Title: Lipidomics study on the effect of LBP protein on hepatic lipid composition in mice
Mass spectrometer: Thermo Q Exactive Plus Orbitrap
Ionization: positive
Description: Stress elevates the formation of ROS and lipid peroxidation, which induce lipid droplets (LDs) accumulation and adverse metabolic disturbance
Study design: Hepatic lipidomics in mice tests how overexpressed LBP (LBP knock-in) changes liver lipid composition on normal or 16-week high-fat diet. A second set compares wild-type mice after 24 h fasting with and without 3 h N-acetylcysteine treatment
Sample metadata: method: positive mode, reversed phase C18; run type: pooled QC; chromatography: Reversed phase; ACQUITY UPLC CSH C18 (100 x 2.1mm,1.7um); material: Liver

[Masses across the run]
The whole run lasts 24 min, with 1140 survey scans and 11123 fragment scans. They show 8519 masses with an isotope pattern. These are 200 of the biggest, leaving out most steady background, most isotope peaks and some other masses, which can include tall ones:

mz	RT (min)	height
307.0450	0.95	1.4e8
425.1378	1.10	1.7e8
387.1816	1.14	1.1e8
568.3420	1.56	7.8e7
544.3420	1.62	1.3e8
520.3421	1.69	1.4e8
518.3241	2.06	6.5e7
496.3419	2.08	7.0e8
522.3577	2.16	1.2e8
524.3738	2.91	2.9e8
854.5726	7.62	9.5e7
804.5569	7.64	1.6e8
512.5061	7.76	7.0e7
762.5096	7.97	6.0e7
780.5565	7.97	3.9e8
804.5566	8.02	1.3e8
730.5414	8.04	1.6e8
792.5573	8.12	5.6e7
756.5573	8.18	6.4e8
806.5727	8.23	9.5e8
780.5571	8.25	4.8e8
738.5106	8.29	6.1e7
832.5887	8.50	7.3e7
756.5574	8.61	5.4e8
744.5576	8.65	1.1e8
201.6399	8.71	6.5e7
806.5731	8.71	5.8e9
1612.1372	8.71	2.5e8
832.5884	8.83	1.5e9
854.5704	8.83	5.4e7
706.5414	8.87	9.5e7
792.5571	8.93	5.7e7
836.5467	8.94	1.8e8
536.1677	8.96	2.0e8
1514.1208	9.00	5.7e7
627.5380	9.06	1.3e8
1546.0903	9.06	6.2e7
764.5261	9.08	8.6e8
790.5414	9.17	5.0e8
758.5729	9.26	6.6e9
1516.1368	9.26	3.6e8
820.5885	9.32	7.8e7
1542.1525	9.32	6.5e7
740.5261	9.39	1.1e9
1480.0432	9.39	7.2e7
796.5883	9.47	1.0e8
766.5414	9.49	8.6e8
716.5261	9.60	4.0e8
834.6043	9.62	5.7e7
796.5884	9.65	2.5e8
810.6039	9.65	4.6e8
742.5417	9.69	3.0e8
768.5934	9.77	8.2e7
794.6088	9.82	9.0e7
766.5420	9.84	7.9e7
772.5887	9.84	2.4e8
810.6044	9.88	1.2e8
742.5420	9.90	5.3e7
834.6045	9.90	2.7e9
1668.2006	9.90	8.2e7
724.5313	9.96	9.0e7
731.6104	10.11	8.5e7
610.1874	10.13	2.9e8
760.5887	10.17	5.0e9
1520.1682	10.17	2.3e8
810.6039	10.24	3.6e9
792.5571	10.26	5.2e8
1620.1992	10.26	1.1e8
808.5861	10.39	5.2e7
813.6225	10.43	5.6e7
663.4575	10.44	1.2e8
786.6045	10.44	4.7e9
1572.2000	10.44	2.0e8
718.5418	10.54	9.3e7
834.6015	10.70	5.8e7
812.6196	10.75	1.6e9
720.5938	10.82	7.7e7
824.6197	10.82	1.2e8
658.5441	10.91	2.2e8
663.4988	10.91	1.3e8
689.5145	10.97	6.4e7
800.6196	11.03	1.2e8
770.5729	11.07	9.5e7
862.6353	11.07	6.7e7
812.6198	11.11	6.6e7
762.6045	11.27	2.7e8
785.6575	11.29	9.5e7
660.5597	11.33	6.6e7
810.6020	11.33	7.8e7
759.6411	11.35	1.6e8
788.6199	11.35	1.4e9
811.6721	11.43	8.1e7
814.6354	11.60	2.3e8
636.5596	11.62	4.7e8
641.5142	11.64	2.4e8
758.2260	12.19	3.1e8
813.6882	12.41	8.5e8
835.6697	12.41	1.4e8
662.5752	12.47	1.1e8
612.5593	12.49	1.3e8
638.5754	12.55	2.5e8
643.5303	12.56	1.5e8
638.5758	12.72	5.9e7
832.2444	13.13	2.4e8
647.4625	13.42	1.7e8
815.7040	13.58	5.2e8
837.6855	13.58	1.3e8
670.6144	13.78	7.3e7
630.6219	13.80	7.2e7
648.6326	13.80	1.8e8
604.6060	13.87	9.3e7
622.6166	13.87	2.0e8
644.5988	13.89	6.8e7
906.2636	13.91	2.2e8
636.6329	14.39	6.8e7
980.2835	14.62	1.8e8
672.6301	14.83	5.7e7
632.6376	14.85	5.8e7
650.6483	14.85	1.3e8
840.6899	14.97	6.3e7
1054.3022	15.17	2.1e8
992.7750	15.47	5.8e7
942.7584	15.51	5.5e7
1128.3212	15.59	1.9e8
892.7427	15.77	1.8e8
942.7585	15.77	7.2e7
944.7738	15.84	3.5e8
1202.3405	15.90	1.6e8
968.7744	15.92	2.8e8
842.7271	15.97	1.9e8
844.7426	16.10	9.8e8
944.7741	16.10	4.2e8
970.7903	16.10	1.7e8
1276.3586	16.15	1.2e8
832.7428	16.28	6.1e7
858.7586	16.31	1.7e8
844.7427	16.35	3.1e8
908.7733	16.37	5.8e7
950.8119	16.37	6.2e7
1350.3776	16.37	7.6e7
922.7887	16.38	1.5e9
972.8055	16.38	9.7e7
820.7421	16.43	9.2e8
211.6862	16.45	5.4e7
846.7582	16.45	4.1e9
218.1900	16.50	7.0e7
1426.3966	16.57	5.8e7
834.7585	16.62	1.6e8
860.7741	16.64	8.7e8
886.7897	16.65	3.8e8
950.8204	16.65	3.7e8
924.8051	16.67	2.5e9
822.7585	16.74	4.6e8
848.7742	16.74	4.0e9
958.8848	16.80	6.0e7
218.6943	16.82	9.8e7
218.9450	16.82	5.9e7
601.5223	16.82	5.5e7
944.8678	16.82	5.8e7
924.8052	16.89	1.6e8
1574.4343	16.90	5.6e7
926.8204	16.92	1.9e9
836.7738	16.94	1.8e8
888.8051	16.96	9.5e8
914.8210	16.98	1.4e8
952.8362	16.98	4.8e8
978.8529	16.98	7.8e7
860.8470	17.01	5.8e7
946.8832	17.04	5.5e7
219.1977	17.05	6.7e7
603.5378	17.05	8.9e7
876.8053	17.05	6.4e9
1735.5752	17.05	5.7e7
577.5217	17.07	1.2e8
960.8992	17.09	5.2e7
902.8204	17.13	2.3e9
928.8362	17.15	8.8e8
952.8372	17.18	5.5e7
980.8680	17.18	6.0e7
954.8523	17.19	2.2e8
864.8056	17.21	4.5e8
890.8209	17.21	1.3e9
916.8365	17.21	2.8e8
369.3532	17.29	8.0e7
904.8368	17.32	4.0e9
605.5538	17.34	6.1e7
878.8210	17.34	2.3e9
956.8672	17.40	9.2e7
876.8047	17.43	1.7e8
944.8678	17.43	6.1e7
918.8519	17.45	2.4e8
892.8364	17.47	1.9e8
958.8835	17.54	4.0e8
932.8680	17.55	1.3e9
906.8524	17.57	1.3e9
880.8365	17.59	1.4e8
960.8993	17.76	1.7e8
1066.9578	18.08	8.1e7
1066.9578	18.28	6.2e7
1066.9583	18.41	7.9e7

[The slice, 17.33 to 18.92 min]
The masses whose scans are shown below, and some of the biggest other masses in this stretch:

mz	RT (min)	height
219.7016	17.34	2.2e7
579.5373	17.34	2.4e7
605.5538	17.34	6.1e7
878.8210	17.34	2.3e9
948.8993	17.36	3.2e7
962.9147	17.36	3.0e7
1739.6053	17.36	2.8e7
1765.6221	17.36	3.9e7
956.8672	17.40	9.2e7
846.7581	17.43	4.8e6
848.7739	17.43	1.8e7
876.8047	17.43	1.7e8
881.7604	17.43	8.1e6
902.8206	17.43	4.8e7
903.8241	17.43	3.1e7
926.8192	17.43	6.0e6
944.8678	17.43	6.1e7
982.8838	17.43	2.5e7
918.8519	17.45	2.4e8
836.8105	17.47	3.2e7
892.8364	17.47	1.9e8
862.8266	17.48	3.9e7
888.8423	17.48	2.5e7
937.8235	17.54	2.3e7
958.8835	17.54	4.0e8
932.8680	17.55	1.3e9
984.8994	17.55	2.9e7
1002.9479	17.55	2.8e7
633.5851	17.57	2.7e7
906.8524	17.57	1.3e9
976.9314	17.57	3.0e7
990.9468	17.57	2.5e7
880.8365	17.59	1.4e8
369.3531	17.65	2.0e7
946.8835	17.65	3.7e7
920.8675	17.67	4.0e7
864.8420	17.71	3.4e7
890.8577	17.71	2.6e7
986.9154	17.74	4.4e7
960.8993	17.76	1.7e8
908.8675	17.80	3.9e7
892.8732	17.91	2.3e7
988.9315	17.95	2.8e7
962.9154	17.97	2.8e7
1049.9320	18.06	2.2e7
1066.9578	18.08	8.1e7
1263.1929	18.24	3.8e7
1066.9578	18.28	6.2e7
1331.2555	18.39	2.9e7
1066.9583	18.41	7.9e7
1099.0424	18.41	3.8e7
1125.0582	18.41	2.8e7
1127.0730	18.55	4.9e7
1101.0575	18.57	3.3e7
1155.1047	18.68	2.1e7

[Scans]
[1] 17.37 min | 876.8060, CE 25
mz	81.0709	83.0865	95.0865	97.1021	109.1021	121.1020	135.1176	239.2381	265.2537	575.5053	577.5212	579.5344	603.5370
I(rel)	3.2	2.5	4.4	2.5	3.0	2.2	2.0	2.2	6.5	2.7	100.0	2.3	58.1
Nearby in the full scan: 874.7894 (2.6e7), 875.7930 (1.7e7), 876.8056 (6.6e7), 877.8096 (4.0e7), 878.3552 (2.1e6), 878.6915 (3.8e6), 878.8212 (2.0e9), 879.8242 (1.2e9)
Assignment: Lipid: TG 52:2 (C55H102O6, [M+NH4]+).

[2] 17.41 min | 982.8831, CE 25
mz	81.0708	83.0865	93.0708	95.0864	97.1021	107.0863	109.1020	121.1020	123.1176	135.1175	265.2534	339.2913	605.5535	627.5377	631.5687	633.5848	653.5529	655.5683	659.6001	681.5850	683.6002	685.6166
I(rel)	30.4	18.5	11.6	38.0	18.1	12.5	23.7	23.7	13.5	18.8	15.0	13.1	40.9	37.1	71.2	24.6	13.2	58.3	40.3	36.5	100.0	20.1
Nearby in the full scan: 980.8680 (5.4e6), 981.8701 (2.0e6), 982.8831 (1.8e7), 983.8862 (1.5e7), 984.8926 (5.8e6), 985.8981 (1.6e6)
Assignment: Lipid: TG 60:5 (C63H112O6, [M+NH4]+).

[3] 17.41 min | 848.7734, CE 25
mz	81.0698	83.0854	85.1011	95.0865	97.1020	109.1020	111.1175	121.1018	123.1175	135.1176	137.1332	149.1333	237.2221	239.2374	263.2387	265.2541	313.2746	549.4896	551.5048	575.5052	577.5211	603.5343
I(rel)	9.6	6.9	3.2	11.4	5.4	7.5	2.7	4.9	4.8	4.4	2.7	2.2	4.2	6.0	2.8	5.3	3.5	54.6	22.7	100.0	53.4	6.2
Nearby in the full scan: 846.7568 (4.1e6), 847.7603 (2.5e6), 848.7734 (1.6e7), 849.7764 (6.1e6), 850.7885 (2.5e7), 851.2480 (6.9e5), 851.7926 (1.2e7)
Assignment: Level 3: TG 50:2 | C53H98O6 | [M+NH4]+.

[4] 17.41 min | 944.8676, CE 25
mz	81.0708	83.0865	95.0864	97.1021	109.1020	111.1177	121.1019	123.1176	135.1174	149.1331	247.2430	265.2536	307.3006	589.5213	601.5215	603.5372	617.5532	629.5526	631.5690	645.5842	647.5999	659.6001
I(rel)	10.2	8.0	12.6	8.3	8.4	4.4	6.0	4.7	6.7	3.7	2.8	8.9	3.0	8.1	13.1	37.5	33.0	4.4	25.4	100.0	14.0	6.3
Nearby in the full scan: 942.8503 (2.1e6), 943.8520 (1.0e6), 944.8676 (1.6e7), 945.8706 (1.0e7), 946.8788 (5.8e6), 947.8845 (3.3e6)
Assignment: Level 3: TG 57:3 | C60H110O6 | [M+NH4]+.

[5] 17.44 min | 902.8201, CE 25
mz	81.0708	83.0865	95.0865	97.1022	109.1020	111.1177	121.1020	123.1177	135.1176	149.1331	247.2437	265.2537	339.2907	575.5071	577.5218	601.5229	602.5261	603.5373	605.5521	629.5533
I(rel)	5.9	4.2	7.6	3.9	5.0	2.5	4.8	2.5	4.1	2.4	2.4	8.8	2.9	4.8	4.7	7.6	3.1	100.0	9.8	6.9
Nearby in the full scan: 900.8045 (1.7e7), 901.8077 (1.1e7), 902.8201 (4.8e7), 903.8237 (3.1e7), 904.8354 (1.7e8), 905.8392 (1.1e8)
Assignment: Level 3: TG 54:3 | C57H104O6 | [M+NH4]+.

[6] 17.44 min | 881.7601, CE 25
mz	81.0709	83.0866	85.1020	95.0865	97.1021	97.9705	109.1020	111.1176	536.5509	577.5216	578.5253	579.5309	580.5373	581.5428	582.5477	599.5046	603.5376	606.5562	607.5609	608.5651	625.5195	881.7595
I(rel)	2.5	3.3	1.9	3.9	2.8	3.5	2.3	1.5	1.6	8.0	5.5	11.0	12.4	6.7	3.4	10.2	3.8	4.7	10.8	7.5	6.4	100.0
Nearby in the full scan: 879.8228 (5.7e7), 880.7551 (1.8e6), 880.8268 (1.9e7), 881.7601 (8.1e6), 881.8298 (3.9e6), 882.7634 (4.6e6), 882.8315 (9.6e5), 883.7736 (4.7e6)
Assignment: Composition C55H102NaO6+; not identified further. This scan alone may not settle the call.

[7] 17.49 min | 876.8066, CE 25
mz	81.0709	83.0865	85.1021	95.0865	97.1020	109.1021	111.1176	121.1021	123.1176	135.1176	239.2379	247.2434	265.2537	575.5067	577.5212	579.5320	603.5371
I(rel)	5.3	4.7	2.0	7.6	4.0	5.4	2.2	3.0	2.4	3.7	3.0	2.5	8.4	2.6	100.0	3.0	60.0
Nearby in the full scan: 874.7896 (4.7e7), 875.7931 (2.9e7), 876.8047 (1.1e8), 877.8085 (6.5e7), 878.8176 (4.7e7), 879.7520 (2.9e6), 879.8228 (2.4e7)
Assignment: [M+NH4]+ of TG 52:2, C55H102O6 (rule-based lipid annotation). Sum composition; the individual chains are not resolved.

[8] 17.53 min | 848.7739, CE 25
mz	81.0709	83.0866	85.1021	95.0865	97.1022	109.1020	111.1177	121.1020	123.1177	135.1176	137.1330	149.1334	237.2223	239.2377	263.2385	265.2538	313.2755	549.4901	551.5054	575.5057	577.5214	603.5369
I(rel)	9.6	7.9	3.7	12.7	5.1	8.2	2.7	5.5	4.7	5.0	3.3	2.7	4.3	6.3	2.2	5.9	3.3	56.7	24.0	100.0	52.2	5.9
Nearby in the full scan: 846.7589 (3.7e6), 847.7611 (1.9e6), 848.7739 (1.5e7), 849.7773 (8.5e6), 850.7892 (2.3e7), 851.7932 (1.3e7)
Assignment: triacylglycerol; TG 50:2; C53H98O6; [M+NH4]+.

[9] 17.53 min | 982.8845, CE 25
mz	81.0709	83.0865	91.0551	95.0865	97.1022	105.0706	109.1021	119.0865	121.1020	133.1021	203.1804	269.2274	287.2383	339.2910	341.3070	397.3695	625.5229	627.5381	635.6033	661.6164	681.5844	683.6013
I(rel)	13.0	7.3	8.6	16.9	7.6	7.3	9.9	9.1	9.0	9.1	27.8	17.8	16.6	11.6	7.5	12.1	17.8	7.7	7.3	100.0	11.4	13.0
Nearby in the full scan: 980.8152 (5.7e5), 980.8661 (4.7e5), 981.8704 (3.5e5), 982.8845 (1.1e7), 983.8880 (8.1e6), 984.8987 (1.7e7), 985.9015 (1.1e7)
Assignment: Level 3: TG 60:5 | C63H112O6 | [M+NH4]+. Only the total of carbons and double bonds is known.

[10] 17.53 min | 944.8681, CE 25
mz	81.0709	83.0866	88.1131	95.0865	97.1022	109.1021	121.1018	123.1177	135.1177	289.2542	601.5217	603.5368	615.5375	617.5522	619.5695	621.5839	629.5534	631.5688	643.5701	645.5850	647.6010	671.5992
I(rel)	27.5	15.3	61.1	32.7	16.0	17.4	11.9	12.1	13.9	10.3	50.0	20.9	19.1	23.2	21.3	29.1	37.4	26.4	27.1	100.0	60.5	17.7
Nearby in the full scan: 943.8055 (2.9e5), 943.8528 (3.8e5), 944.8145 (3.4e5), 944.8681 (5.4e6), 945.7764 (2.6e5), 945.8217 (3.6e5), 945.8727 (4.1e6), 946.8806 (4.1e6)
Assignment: Composition C60H114NO6+; not identified further.

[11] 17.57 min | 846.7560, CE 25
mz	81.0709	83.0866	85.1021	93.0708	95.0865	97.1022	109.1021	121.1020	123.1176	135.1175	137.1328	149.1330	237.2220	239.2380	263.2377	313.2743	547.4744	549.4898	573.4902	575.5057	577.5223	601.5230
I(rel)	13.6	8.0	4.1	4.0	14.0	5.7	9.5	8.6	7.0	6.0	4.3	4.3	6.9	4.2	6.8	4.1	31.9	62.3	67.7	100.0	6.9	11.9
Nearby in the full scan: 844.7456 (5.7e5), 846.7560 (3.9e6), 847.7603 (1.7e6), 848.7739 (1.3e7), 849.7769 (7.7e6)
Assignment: Level 3: TG 50:3 | C53H96O6 | [M+NH4]+. Sum composition; the individual chains are not resolved.

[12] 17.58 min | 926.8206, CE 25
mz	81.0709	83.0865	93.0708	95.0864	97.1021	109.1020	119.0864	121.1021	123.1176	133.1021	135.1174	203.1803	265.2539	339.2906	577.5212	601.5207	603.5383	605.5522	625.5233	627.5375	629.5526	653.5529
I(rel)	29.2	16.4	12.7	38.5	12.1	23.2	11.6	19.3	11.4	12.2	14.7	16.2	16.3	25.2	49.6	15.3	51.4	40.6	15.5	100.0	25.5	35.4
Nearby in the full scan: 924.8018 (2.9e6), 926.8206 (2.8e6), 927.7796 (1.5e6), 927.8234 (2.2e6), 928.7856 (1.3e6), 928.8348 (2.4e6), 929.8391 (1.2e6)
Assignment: Tentative composition C59H108NO6+.

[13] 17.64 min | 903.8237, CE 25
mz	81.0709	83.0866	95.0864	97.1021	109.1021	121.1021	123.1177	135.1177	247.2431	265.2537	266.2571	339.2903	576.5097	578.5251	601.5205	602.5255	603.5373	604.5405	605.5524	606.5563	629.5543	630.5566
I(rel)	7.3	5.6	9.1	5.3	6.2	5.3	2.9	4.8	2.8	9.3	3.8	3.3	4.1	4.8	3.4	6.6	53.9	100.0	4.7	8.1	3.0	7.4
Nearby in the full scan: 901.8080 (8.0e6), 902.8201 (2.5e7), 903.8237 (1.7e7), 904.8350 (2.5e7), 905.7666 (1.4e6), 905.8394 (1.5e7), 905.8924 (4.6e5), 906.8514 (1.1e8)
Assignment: Composition C57H108NO6+; not identified further. The selected precursor is its M+1 isotope peak.

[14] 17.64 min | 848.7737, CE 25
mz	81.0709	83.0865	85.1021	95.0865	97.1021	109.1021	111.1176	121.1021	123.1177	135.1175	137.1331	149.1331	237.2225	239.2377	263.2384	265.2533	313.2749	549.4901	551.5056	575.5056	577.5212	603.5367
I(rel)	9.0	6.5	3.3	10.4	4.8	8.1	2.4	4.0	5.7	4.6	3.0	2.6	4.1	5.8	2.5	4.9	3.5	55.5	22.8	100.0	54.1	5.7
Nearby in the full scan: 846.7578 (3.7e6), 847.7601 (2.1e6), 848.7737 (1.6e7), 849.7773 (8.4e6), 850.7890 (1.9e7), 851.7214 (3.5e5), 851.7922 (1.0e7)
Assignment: [M+NH4]+ of TG 50:2, C53H98O6 (rule-based lipid annotation).

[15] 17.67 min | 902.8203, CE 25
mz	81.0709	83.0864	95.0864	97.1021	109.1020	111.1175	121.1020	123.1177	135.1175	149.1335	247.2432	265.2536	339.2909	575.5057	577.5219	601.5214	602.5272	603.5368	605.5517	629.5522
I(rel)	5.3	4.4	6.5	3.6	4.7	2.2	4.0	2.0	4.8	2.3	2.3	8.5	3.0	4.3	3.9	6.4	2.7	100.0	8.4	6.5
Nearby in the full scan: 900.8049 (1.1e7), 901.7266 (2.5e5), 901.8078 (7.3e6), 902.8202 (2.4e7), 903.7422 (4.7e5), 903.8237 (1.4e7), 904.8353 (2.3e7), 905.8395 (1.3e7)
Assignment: triacylglycerol; TG 54:3; C57H104O6; [M+NH4]+.

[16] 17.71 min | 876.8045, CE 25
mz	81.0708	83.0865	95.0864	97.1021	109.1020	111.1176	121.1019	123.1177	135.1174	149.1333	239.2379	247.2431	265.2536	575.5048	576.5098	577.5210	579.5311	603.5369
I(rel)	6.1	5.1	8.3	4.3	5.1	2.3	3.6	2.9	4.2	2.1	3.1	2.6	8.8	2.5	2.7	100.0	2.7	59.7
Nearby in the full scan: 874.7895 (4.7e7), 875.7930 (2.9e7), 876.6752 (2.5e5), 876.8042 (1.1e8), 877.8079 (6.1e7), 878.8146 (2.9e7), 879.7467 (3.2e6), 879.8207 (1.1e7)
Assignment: [M+NH4]+ of TG 52:2, C55H102O6 (rule-based lipid annotation). Only the total of carbons and double bonds is known.

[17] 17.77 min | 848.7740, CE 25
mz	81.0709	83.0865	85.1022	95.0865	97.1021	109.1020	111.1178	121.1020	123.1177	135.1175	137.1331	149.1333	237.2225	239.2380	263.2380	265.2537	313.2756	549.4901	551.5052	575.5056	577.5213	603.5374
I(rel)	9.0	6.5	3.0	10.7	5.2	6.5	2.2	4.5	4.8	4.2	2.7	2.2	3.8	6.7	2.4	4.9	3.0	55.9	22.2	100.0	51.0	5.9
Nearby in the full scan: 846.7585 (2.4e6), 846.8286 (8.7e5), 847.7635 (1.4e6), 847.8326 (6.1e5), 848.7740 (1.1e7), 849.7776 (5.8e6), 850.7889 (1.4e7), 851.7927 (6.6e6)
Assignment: Lipid: TG 50:2 (C53H98O6, [M+NH4]+).

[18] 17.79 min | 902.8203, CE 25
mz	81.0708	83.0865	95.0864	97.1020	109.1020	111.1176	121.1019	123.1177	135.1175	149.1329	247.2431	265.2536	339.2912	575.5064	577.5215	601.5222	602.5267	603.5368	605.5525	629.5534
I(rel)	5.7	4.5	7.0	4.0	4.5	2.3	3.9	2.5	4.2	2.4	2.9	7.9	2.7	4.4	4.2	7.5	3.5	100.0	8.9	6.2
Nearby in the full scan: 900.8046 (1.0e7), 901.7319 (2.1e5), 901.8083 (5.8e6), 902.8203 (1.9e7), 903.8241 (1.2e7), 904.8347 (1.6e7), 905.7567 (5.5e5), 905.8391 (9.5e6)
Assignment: triacylglycerol; TG 54:3; C57H104O6; [M+NH4]+.

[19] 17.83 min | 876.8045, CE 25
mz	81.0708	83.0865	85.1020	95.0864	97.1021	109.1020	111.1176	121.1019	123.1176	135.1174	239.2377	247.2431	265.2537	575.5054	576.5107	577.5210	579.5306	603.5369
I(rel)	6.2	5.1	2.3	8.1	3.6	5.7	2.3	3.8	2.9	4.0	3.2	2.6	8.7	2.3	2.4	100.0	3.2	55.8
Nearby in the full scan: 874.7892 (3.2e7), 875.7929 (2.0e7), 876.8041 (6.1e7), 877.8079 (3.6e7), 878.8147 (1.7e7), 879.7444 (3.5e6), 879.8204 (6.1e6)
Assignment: Level 3: TG 52:2 | C55H102O6 | [M+NH4]+.

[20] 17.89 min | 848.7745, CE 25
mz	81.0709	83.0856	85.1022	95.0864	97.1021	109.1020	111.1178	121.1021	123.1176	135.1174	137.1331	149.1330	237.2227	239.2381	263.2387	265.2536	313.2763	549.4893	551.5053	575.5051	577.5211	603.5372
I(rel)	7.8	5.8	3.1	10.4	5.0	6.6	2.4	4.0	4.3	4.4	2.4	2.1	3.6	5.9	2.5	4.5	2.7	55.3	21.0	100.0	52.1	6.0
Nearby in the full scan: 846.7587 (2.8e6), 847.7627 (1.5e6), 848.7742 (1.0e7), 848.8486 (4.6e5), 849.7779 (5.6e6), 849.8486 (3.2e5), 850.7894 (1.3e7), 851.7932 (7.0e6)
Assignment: [M+NH4]+ of TG 50:2, C53H98O6 (rule-based lipid annotation).

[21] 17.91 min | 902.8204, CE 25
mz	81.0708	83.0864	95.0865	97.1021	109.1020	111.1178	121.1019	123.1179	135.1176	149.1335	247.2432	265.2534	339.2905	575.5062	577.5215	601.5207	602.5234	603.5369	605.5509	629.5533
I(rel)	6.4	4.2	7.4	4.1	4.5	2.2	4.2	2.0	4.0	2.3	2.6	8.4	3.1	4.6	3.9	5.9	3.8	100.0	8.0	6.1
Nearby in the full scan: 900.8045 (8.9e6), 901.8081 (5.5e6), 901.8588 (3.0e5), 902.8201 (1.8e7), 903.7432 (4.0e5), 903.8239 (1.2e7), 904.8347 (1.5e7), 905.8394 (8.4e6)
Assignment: Lipid: TG 54:3 (C57H104O6, [M+NH4]+). Sum composition; the individual chains are not resolved.

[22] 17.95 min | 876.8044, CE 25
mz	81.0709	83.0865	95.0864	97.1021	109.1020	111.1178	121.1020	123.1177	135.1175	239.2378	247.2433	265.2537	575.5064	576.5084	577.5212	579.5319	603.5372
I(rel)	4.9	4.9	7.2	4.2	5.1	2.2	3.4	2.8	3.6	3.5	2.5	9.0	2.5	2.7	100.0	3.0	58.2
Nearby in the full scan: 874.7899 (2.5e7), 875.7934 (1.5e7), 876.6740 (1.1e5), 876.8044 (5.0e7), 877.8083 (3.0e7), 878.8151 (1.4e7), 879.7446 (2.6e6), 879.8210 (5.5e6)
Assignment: [M+NH4]+ of TG 52:2, C55H102O6 (rule-based lipid annotation).

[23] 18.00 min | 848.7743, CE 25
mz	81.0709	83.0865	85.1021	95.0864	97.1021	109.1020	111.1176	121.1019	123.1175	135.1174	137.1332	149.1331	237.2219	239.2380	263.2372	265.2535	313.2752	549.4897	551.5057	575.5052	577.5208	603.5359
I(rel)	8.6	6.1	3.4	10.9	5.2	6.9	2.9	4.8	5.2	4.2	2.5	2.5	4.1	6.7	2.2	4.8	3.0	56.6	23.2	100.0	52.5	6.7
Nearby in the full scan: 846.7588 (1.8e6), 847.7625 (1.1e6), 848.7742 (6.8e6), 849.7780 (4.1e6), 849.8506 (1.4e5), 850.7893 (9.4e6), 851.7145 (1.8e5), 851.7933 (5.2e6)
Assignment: Level 3: TG 50:2 | C53H98O6 | [M+NH4]+.

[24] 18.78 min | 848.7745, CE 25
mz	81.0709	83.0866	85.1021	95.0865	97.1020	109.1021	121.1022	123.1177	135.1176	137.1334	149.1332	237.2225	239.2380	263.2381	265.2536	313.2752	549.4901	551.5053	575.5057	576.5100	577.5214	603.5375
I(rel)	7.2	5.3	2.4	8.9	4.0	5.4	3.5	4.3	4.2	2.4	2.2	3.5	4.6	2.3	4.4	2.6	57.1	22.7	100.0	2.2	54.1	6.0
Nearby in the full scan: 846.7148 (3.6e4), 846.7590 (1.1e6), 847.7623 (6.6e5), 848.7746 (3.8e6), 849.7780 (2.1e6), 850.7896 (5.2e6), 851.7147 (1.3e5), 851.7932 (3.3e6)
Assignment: [M+NH4]+ of TG 50:2, C53H98O6 (rule-based lipid annotation).

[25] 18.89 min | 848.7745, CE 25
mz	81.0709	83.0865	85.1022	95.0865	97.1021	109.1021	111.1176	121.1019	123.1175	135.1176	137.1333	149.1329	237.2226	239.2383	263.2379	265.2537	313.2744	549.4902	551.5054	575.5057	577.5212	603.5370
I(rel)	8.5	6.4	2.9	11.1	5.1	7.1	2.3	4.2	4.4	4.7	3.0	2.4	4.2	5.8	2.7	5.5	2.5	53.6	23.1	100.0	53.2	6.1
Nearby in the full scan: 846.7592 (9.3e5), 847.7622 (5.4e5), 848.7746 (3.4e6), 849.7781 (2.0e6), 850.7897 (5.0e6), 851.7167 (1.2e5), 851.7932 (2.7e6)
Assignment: Lipid: TG 50:2 (C53H98O6, [M+NH4]+).

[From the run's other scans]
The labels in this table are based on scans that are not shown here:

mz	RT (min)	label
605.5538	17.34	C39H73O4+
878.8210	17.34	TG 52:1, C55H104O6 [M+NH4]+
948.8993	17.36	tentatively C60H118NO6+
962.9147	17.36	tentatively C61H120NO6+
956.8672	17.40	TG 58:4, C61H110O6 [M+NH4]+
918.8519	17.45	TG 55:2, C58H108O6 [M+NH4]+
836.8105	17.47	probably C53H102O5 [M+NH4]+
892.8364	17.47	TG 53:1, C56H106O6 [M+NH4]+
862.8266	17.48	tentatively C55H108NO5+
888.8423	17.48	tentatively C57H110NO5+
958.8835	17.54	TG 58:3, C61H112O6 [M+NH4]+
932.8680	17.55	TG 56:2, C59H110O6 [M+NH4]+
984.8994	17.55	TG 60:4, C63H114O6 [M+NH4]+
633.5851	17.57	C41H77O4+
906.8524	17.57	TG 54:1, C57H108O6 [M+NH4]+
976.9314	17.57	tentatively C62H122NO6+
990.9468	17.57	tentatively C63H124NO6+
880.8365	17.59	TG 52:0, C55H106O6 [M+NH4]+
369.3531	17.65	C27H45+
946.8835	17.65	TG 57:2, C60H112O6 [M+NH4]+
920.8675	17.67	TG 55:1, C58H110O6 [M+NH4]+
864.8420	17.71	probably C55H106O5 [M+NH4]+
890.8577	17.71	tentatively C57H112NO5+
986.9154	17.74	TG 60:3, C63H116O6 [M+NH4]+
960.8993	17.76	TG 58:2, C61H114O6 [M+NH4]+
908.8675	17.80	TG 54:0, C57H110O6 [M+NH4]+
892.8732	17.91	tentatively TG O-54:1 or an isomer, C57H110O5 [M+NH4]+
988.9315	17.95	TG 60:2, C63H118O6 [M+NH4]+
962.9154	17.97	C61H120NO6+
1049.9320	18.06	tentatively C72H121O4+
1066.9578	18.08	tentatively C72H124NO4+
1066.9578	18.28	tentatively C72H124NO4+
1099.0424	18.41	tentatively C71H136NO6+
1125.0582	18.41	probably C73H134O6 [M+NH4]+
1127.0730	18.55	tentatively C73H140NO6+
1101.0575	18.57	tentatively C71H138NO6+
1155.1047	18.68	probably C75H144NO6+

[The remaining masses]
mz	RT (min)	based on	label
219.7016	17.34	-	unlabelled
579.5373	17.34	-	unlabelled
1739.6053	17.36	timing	probably [2M+NH4]+ of the molecule that gives 878.8210 (TG 52:1)
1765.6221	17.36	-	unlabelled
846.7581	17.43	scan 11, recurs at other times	TG 50:3, C53H96O6 [M+NH4]+ (perhaps background, or a peak's tail)
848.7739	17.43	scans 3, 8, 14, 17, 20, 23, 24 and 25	TG 50:2, C53H98O6 [M+NH4]+
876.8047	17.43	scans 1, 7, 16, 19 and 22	TG 52:2, C55H102O6 [M+NH4]+
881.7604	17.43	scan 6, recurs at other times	probably C55H102NaO6+ (perhaps background, or a peak's tail)
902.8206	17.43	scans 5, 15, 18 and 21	TG 54:3, C57H104O6 [M+NH4]+
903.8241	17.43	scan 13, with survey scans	probably an isotope peak of 902.8206
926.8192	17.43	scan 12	tentatively C59H108NO6+
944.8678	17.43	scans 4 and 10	TG 57:3, C60H110O6 [M+NH4]+
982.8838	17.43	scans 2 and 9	TG 60:5, C63H112O6 [M+NH4]+
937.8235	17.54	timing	probably [M+Na]+ of the molecule that gives 932.8680 (TG 56:2)
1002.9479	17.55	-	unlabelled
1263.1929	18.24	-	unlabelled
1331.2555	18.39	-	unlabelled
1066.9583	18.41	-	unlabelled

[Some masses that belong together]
- At 17.34 min, 2 masses probably come from one molecule, TG 52:1 (C55H104O6): 878.8210 [M+NH4]+ and 1739.6053 [2M+NH4]+.
- At 17.55 min, 2 masses probably come from one molecule, TG 56:2 (C59H110O6): 932.8680 [M+NH4]+ and 937.8235 [M+Na]+.